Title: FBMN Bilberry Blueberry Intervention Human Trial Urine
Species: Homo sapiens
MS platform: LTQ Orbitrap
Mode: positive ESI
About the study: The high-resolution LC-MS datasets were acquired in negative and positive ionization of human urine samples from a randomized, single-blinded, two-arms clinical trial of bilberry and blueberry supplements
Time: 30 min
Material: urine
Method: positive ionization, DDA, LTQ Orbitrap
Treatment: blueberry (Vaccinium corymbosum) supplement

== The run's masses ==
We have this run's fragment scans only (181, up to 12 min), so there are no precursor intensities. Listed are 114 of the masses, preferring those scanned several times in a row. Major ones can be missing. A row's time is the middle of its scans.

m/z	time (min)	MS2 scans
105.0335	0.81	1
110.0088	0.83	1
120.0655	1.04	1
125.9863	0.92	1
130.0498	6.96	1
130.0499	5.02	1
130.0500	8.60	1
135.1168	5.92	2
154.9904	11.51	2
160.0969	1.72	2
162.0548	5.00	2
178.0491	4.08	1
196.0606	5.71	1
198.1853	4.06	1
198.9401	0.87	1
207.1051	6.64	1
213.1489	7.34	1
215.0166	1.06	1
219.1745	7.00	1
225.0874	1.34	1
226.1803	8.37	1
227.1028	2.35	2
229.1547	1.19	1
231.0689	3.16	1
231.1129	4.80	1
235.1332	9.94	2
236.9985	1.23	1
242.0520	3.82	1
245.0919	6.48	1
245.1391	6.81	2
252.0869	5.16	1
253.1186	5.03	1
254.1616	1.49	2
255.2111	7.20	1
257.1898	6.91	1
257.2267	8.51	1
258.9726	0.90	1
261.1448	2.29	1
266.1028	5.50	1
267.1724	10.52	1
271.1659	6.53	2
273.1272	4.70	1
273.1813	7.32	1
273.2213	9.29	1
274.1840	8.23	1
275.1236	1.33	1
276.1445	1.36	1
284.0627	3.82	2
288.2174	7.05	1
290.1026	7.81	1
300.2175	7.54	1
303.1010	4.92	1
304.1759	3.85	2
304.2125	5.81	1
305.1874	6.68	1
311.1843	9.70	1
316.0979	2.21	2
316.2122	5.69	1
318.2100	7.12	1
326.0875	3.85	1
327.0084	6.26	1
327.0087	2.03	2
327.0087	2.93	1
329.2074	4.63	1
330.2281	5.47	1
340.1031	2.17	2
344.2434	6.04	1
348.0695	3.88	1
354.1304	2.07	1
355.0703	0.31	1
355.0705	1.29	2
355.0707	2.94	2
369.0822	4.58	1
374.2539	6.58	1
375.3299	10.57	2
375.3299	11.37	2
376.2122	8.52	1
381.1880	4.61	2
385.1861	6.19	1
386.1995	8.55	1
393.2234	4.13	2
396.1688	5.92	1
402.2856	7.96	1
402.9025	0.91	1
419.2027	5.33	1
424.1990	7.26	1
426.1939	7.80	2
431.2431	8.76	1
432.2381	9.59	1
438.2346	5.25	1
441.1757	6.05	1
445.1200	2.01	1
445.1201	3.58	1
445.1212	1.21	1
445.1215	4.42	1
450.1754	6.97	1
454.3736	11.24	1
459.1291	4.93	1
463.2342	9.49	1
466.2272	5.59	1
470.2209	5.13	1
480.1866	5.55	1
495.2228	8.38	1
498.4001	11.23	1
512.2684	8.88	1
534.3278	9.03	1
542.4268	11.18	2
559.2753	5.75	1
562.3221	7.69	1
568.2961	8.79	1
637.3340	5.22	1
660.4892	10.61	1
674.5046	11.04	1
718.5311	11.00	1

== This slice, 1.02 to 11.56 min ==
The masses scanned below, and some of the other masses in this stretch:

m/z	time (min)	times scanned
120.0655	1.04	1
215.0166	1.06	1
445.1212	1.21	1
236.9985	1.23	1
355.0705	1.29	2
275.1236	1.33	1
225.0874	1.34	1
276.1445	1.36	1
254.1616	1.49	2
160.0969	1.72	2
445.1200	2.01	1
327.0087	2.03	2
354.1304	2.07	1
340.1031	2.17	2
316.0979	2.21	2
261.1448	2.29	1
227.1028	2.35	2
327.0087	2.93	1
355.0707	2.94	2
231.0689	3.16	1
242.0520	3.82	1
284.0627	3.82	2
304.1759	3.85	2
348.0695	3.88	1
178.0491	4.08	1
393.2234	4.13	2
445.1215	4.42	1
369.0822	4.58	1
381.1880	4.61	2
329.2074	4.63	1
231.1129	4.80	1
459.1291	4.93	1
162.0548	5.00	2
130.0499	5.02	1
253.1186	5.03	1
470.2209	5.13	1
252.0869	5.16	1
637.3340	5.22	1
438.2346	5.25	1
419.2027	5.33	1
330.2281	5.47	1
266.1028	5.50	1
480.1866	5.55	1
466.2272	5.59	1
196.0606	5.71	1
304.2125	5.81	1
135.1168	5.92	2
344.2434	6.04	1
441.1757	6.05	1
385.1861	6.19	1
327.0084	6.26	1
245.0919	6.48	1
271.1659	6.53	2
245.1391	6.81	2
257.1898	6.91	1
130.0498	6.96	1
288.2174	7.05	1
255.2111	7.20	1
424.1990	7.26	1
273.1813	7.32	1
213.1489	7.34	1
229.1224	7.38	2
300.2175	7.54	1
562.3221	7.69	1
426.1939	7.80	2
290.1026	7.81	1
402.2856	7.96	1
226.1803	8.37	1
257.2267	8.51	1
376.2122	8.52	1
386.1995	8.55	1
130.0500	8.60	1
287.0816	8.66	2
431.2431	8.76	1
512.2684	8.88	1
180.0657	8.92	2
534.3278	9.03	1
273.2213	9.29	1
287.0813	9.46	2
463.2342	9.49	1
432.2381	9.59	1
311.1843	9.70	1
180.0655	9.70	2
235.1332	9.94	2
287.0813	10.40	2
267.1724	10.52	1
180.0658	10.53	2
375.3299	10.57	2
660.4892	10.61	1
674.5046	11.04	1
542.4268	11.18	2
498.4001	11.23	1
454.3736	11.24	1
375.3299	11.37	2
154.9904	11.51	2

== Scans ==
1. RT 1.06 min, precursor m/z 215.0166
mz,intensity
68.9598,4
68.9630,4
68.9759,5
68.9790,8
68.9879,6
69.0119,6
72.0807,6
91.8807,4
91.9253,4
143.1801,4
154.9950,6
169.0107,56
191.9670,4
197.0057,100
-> Likely formula C6H8O7 ([M+Na]+, ion C6H8NaO7+). (p = 0.97).
Possible structures for C6H8O7 [M+Na]+ (probability):
  Citric acid, O=C(O)CC(O)(CC(=O)O)C(=O)O, p=10%
  none of these, p=90%
Peak formulas, by exact mass:
  197.0057 C6H6NaO6+ loss of H2O
  169.0107 C5H6NaO5+ loss of CH2O2
  154.9950 C4H4NaO5+ loss of C2H4O2

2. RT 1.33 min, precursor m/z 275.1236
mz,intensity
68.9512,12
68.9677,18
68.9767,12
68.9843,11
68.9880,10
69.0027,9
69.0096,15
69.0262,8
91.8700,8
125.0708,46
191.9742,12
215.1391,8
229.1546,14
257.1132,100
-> Neutral losses: H2O to 257.1132. Tentative formulas, best first: C11H19N2O6+ 0.90. Top candidate: [M+H]+ of C11H18N2O6. Under C11H19N2O6+: fragment formulas: 257.1132 C11H17N2O5+, 125.0708 C6H9N2O+.

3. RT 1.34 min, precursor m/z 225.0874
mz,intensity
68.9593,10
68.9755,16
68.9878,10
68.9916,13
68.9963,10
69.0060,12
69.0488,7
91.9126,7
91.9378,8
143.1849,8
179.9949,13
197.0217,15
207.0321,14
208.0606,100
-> Ion formula probably C10H13N2O4+. This scan alone may not settle the call. (p = 0.87).
Peak formulas, by exact mass:
  208.0606 C10H10NO4+ loss of NH3
  68.9963 C3HO2+ loss of C7H12N2O2

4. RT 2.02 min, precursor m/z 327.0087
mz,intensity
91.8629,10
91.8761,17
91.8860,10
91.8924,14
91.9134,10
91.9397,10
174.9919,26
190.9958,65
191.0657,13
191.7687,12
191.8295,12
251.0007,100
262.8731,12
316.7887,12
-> Likely inorganic or metal-containing ion. (p = 0.65)

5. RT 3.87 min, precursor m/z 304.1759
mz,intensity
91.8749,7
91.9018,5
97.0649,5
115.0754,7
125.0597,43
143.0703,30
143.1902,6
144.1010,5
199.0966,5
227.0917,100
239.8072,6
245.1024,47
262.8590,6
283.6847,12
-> The ion is C14H26NO6+. (p = 1.00).
Peak formulas, by exact mass:
  227.0917 C11H15O5+
  199.0966 C10H15O4+ loss of C4H11NO2
  144.1010 C7H14NO2+ loss of C7H12O4
  143.0703 C7H11O3+ loss of C7H15NO3
  125.0597 C7H9O2+ loss of C7H17NO4
  115.0754 C6H11O2+ loss of C8H15NO4
  97.0649 C6H9O+

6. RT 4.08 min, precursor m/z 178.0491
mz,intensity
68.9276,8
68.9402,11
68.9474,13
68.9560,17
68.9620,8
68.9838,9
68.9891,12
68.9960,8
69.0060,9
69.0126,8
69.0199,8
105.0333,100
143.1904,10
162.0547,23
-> Ion formula probably C9H8NO3+. This scan alone may not settle the call. (p = 0.82).
Peak formulas, by exact mass:
  105.0333 C7H5O+ loss of C2H3NO2
  68.9960 C3HO2+ loss of C6H7NO

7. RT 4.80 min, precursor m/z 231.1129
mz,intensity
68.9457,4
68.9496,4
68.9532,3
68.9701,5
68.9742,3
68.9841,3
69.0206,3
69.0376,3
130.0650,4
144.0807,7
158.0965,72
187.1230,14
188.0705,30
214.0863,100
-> Level 2: Tetrahydroharman-3-carboxylic acid | C13H14N2O2 | [M+H]+ | CC1NC(C(=O)O)Cc2c1[nH]c1ccccc21. Class: Alkaloids and derivatives > Harmala alkaloids.
Peak formulas, by exact mass:
  214.0863 C13H12NO2+ loss of NH3
  188.0705 C11H10NO2+ loss of C2H5N
  187.1230 C12H15N2+ loss of CO2
  158.0965 C11H12N+ loss of C2H3NO2
  144.0807 C10H10N+ loss of C3H5NO2
  130.0650 C9H8N+ indolylmethyl (quinolinium)

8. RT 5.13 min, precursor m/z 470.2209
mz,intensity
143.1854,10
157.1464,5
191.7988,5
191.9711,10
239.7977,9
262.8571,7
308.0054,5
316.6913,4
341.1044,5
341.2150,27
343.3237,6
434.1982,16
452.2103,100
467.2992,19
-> Neutral losses: H2O to 452.2103, 2 H2O to 434.1982. Tentative formulas, best first: C23H36NO7S+ 0.13.

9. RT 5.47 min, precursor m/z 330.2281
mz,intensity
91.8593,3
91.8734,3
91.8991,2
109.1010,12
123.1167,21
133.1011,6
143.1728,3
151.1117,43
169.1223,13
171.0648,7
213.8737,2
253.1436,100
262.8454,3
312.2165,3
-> The ion is C17H32NO5+. (p = 1.00).
Peak formulas, by exact mass:
  253.1436 C14H21O4+
  171.0648 C8H11O4+ loss of C9H21NO
  169.1223 C10H17O2+ loss of C7H15NO3
  151.1117 C10H15O+ loss of C7H17NO4
  133.1011 C10H13+
  123.1167 C9H15+
  109.1010 C8H13+

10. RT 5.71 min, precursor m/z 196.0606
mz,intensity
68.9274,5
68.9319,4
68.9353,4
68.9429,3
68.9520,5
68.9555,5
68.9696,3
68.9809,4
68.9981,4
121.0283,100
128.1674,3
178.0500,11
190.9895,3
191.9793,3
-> Likely formula C9H9NO4 ([M+H]+, ion C9H10NO4+). (p = 0.90).
Possible structures for C9H9NO4 [M+H]+ (probability):
  m-Hydroxyhippuric acid, O=C(O)CNC(=O)c1cccc(O)c1, p=10%
  4-Hydroxyhippuric acid, O=C(O)CNC(=O)c1ccc(O)cc1, p=6%
  none of these, p=84%
Peak formulas, by exact mass:
  178.0500 C9H8NO3+ loss of H2O
  121.0283 C7H5O2+ loss of C2H5NO2

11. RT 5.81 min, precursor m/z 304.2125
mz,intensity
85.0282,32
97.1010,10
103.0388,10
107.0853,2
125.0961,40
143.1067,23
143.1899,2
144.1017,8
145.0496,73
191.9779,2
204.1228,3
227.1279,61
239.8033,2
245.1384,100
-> The ion is C15H30NO5+. (p = 0.98).
Peak formulas, by exact mass:
  245.1384 C12H21O5+ loss of C3H9N
  227.1279 C12H19O4+
  145.0496 C6H9O4+ loss of C9H21NO
  144.1017 C7H14NO2+ loss of C8H16O3
  143.1067 C8H15O2+ loss of C7H15NO3
  125.0961 C8H13O+ loss of C7H17NO4
  103.0388 C4H7O3+
  97.1010 C7H13+
  85.0282 C4H5O2+

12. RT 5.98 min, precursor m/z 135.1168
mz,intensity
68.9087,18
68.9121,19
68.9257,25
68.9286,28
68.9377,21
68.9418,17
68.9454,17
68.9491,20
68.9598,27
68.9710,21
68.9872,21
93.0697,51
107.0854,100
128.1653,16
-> The ion is C10H15+. Much of the strong signal is not assigned to this ion.

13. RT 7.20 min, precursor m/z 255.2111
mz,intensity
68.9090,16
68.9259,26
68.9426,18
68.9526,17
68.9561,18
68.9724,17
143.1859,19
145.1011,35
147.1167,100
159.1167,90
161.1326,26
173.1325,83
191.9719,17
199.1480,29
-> The ion is C19H27+. This scan alone may not settle the call. (p = 0.96).
Possible structures for C19H30O2 [M+H-2H2O]+ (probability):
  CC12CCC3C(CCC4CC(O)CCC43C)C1=CCC2O, p=6%
  CC12C=CCC1C1C(O)CC3CC(O)CCC3(C)C1CC2, p=5%
  none of these, p=89%
Peak formulas, by exact mass:
  199.1480 C15H19+ loss of C4H8
  173.1325 C13H17+ loss of C6H10
  161.1326 C12H17+ loss of C7H10
  159.1167 C12H15+ loss of C7H12
  147.1167 C11H15+ loss of C8H12
  145.1011 C11H13+ loss of C8H14

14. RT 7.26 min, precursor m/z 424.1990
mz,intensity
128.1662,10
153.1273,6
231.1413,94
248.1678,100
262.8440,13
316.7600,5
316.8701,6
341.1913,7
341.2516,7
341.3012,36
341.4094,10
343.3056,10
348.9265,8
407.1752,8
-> Neutral losses: C6H8O6 to 248.1678.

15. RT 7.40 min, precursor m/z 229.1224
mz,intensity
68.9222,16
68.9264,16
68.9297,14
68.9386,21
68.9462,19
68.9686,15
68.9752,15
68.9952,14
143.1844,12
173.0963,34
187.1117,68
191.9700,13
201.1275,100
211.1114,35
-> The ion is C15H17O2+. (p = 0.99).
Peak formulas, by exact mass:
  211.1114 C15H15O+ loss of H2O
  201.1275 C14H17O+ loss of CO
  187.1117 C13H15O+ loss of C2H2O
  173.0963 C12H13O+ loss of C3H4O

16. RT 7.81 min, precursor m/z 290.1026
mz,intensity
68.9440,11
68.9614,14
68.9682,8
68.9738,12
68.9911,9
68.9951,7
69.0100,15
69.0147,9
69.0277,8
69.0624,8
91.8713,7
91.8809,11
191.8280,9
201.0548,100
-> Ion formula probably C15H16NO5+. This scan alone may not settle the call. (p = 0.78).
Peak formulas, by exact mass:
  201.0548 C12H9O3+ loss of C3H7NO2

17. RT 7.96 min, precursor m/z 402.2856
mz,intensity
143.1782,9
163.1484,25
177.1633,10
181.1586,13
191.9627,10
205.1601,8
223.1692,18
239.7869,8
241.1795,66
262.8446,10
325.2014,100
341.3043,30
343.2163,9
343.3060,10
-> The ion is C21H40NO6+. (p = 1.00). Class: Fatty Acyls.
Peak formulas, by exact mass:
  325.2014 C18H29O5+
  241.1795 C14H25O3+ loss of C7H15NO3
  223.1692 C14H23O2+ loss of C7H17NO4
  181.1586 C12H21O+
  177.1633 C13H21+
  163.1484 C12H19+
  143.1782 C10H23+

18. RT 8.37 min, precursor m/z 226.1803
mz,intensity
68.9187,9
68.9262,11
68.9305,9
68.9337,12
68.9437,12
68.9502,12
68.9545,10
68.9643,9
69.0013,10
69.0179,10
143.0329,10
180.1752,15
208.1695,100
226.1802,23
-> The ion is C13H24NO2+. (p = 0.98).
Peak formulas, by exact mass:
  226.1802 precursor
  208.1695 C13H22NO+ loss of H2O
  180.1752 C12H22N+ loss of CH2O2

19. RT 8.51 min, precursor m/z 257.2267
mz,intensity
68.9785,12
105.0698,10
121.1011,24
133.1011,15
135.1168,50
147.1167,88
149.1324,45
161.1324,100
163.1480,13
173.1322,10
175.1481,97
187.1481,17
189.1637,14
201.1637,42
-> The ion is C19H29+. (p = 1.00).
Possible structures (probability):
  Androstane-3,17-diol, CC12CCC3C(CCC4CC(O)CCC43C)C1CCC2O as [M+H-2H2O]+, p=16%
  CC12CCCC1C1CC=C3CC(O)CCC3(C)C1CC2 as [M+H-H2O]+, p=9%
  CC12CCCC=C1CCC1C2CCC2(C)C(O)CCC12 as [M+H-H2O]+, p=9%
  none of these, p=66%
Peak formulas, by exact mass:
  201.1637 C15H21+ loss of C4H8
  189.1637 C14H21+ loss of C5H8
  187.1481 C14H19+ loss of C5H10
  175.1481 C13H19+ loss of C6H10
  173.1322 C13H17+ loss of C6H12
  163.1480 C12H19+ loss of C7H10
  161.1324 C12H17+ loss of C7H12
  149.1324 C11H17+ loss of C8H12
  147.1167 C11H15+ loss of C8H14
  135.1168 C10H15+ loss of C9H14
  133.1011 C10H13+ loss of C9H16
  121.1011 C9H13+ loss of C10H16
  105.0698 C8H9+ loss of C11H20

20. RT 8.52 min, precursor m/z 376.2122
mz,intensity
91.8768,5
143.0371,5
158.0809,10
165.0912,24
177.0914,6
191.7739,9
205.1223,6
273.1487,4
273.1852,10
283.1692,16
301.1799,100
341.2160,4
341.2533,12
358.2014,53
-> Likely formula C21H29NO5 ([M+H]+, ion C21H30NO5+). (p = 0.73).
Peak formulas, by exact mass:
  358.2014 C21H28NO4+ loss of H2O
  301.1799 C19H25O3+ loss of C2H5NO2
  283.1692 C19H23O2+ loss of C2H7NO3
  273.1852 C18H25O2+ loss of C3H5NO3
  273.1487 C17H21O3+ loss of C4H9NO2
  205.1223 C13H17O2+ loss of C8H13NO3
  177.0914 C11H13O2+ loss of C10H17NO3
  165.0912 C10H13O2+
  158.0809 C7H12NO3+

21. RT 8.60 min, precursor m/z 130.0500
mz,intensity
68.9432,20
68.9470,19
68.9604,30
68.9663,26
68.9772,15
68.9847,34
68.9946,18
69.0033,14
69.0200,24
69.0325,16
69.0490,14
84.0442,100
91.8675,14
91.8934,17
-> Ion formula probably C5H8NO3+. Much of the strong signal is not assigned to this ion.

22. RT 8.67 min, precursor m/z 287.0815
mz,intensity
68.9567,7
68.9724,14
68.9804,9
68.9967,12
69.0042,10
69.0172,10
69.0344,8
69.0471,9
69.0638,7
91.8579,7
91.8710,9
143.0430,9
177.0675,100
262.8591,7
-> [M+H]+ of C9H20O6P2; best candidate, uncertain: CCC1(COP(C)(=O)OC)COP(C)(=O)OC1. This scan alone may not settle the call. (p = 0.52).
Possible structures for C9H20O6P2 [M+H]+ (probability):
  CCC1(COP(C)(=O)OC)COP(C)(=O)OC1, p=52%
  none of these, p=48%
Peak formulas, by exact mass:
  177.0675 C7H14O3P+ loss of C2H7O3P
  68.9967 C3HO2+

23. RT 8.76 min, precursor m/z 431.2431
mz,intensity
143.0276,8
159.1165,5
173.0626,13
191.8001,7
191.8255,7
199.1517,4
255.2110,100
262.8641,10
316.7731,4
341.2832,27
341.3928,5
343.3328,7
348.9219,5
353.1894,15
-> Ion formula probably C25H35O6+. This scan alone may not settle the call. (p = 0.81).
Peak formulas, by exact mass:
  255.2110 C19H27+ loss of C6H8O6
  159.1165 C12H15+

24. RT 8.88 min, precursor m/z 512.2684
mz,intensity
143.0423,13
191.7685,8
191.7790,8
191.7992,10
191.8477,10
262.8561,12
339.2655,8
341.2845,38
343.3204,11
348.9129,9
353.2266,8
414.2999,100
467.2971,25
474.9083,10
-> Ion formula probably C26H42NO7S+. This scan alone may not settle the call.

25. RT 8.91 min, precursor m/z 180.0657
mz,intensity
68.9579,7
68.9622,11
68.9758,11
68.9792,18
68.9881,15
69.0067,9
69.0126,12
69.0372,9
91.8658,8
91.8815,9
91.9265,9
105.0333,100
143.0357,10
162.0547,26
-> Tentatively Hippuric acid, O=C(O)CNC(=O)c1ccccc1 or a related isomer (C9H9NO3, [M+H]+). (p = 0.63).
Peak formulas, by exact mass:
  162.0547 C9H8NO2+ loss of H2O
  105.0333 C7H5O+ loss of C2H5NO2

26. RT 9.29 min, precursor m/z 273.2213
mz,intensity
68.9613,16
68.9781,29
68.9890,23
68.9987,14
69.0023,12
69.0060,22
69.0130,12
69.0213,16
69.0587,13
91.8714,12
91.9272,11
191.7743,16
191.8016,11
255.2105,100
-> Ion formula probably C19H29O+. Much of the strong signal is not assigned to this ion.

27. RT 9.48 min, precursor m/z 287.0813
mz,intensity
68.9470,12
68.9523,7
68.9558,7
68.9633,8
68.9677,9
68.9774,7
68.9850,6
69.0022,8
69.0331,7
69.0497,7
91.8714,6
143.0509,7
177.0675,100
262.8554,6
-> Ion formula probably C9H21O6P2+. This scan alone may not settle the call. (p = 0.67).
Possible structures for C9H20O6P2 [M+H]+ (probability):
  CCC1(COP(C)(=O)OC)COP(C)(=O)OC1, p=24%
  none of these, p=76%
Peak formulas, by exact mass:
  177.0675 C7H14O3P+ loss of C2H7O3P
  69.0331 C4H5O+

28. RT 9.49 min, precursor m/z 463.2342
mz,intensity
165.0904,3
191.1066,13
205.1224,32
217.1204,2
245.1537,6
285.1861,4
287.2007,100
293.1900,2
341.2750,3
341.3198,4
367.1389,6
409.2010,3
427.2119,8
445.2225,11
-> The ion is C25H35O8+. (p = 1.00).
Peak formulas, by exact mass:
  445.2225 C25H33O7+ loss of H2O
  427.2119 C25H31O6+ loss of 2 H2O
  367.1389 C18H23O8+ loss of C7H12
  287.2007 C19H27O2+ loss of C6H8O6
  245.1537 C16H21O2+
  205.1224 C13H17O2+
  191.1066 C12H15O2+

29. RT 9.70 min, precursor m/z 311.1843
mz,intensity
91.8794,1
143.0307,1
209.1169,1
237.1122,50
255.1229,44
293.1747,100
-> Likely formula C17H26O5 ([M+H]+, ion C17H27O5+). (p = 0.98).
Peak formulas, by exact mass:
  293.1747 C17H25O4+ loss of H2O
  255.1229 C13H19O5+ loss of C4H8
  237.1122 C13H17O4+ loss of C4H10O

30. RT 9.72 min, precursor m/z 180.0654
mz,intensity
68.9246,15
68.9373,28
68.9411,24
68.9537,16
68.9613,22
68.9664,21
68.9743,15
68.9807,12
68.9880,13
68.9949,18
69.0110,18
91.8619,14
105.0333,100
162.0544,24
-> [M+H]+ of C9H9NO3; best candidate, uncertain: Hippuric acid, O=C(O)CNC(=O)c1ccccc1. Much of the strong signal is not assigned to this ion.

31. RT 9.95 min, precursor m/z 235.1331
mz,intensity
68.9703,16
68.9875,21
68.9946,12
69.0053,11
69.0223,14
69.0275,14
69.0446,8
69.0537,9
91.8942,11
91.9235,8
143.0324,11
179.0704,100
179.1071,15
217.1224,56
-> Likely formula C14H18O3 ([M+H]+, ion C14H19O3+). (p = 0.80).
Peak formulas, by exact mass:
  217.1224 C14H17O2+ loss of H2O
  179.1071 C11H15O2+ loss of C3H4O
  179.0704 C10H11O3+ loss of C4H8

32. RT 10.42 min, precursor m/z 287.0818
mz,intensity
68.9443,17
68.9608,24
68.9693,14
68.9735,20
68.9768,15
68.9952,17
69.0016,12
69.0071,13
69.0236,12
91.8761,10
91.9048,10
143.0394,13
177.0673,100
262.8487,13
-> Ion formula probably C9H21O6P2+. This scan alone may not settle the call. Much of the strong signal is not assigned to this ion.

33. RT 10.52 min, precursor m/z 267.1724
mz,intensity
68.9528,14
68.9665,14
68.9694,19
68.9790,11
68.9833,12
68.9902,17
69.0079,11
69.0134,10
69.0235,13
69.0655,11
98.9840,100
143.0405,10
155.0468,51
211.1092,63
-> The ion is C12H28O4P+. (p = 0.98).
Possible structures for C12H27O4P [M+H]+ (probability):
  Tributyl phosphate, CCCCOP(=O)(OCCCC)OCCCC, p=32%
  Triisobutyl phosphate, CC(C)COP(=O)(OCC(C)C)OCC(C)C, p=7%
  none of these, p=61%
Peak formulas, by exact mass:
  211.1092 C8H20O4P+ loss of C4H8
  155.0468 C4H12O4P+ loss of C8H16
  98.9840 H4O4P+ loss of C12H24

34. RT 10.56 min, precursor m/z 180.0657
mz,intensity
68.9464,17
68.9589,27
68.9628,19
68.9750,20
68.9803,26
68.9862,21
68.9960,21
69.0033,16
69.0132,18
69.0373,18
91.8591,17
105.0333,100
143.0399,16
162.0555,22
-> Tentatively Hippuric acid, O=C(O)CNC(=O)c1ccccc1 or a related isomer (C9H9NO3, [M+H]+). Much of the strong signal is not assigned to this ion.

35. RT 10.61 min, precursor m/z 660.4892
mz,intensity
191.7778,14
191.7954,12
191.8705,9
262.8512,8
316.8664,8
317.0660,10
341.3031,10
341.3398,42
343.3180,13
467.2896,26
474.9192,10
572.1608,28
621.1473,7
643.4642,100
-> Tentative formulas, best first: C36H67N3NaO6+ 0.97. Top candidate: [M+Na]+ of C36H67N3O6. Under C36H67N3NaO6+: assigned ions: 643.4642 C36H64N2NaO6+, 341.3398 C22H45O2+.

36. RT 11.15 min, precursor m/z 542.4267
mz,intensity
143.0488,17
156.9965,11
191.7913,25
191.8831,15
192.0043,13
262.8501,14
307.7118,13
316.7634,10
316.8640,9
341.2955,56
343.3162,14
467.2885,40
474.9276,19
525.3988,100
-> Neutral losses: NH3 to 525.3988.

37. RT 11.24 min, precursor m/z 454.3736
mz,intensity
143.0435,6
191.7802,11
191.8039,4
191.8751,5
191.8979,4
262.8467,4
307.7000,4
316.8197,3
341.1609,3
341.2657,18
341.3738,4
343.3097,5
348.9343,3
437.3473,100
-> Neutral losses: NH3 to 437.3473.

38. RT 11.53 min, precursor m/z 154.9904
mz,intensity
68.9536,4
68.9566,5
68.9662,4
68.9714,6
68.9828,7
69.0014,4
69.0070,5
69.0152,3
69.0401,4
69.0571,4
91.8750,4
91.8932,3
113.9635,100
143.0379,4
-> Likely inorganic or metal-containing ion. This scan alone may not settle the call. (p = 0.78)

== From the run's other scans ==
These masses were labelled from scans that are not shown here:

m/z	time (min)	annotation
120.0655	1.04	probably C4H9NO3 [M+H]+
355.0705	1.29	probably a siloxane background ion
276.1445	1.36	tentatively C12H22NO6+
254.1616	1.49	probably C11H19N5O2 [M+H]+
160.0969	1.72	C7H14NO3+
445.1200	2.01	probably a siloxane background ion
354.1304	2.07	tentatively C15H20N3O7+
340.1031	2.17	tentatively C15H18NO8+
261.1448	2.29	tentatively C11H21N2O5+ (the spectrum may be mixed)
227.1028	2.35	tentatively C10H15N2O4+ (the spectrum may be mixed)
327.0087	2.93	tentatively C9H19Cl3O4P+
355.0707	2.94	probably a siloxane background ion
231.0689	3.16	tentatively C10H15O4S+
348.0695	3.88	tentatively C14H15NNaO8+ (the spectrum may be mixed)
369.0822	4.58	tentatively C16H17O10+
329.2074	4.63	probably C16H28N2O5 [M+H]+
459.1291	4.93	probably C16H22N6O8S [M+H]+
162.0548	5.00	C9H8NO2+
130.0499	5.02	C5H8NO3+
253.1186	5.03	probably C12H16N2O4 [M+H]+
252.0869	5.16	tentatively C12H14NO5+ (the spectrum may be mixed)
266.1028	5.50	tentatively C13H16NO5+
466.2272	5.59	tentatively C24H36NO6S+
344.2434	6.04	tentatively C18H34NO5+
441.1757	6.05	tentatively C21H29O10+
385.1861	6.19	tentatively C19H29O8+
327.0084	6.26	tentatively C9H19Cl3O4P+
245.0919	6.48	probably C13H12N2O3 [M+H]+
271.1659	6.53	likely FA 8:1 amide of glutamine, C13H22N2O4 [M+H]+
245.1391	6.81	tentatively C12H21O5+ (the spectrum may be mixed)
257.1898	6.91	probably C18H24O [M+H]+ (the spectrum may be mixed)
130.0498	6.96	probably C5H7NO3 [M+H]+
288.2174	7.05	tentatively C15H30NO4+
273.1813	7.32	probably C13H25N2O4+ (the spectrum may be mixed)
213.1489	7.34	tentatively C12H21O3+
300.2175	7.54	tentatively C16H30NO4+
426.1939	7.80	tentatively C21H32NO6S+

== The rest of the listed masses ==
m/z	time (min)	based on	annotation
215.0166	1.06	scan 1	probably C6H8O7 [M+Na]+
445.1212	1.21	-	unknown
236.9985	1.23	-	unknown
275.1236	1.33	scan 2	unknown
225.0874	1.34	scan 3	tentatively C10H13N2O4+
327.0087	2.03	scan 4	probably an inorganic or metal-containing ion
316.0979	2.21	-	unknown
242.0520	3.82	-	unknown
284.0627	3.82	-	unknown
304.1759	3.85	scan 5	C14H26NO6+
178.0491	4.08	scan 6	tentatively C9H8NO3+
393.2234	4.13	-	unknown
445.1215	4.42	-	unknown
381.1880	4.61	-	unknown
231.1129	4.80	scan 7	putatively Tetrahydroharman-3-carboxylic acid, C13H14N2O2 [M+H]+
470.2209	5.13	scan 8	unknown
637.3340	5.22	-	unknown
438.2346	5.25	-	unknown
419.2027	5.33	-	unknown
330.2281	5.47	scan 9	C17H32NO5+
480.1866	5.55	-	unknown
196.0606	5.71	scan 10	probably C9H9NO4 [M+H]+
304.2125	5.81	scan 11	C15H30NO5+
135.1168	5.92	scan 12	probably C10H15+ (the spectrum may be mixed)
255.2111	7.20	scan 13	probably C19H27+
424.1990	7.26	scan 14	unknown
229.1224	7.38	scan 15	C15H17O2+
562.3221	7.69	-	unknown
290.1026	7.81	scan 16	tentatively C15H16NO5+
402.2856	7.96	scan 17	C21H40NO6+
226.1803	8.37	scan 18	C13H24NO2+
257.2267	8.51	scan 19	C19H29+
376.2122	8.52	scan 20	probably C21H29NO5 [M+H]+
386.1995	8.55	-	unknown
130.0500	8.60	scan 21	tentatively C5H8NO3+ (the spectrum may be mixed)
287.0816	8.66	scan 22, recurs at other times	tentatively CCC1(COP(C)(=O)OC)COP(C)(=O)OC1, C9H20O6P2 [M+H]+, usually a lab contaminant (perhaps background, or a peak's tail)
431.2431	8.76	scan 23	tentatively C25H35O6+
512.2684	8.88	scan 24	tentatively C26H42NO7S+
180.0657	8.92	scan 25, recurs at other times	tentatively Hippuric acid or an isomer, C9H9NO3 [M+H]+ (perhaps background, or a peak's tail)
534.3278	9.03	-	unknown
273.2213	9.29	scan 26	tentatively C19H29O+ (the spectrum may be mixed)
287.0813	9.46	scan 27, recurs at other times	tentatively C9H21O6P2+ (perhaps background, or a peak's tail)
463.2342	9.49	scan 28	C25H35O8+
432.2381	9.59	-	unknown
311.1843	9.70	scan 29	probably C17H26O5 [M+H]+
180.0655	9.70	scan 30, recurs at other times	tentatively Hippuric acid, C9H9NO3 [M+H]+ (the spectrum may be mixed) (perhaps background, or a peak's tail)
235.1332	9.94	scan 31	probably C14H18O3 [M+H]+
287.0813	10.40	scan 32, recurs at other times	tentatively C9H21O6P2+ (the spectrum may be mixed) (perhaps background, or a peak's tail)
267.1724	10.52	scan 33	C12H28O4P+
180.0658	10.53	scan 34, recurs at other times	tentatively Hippuric acid or an isomer, C9H9NO3 [M+H]+ (the spectrum may be mixed) (perhaps background, or a peak's tail)
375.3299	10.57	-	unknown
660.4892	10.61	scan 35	unknown
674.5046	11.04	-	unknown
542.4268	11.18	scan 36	unknown
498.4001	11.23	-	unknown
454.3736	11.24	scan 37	unknown
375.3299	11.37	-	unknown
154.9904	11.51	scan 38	probably an inorganic or metal-containing ion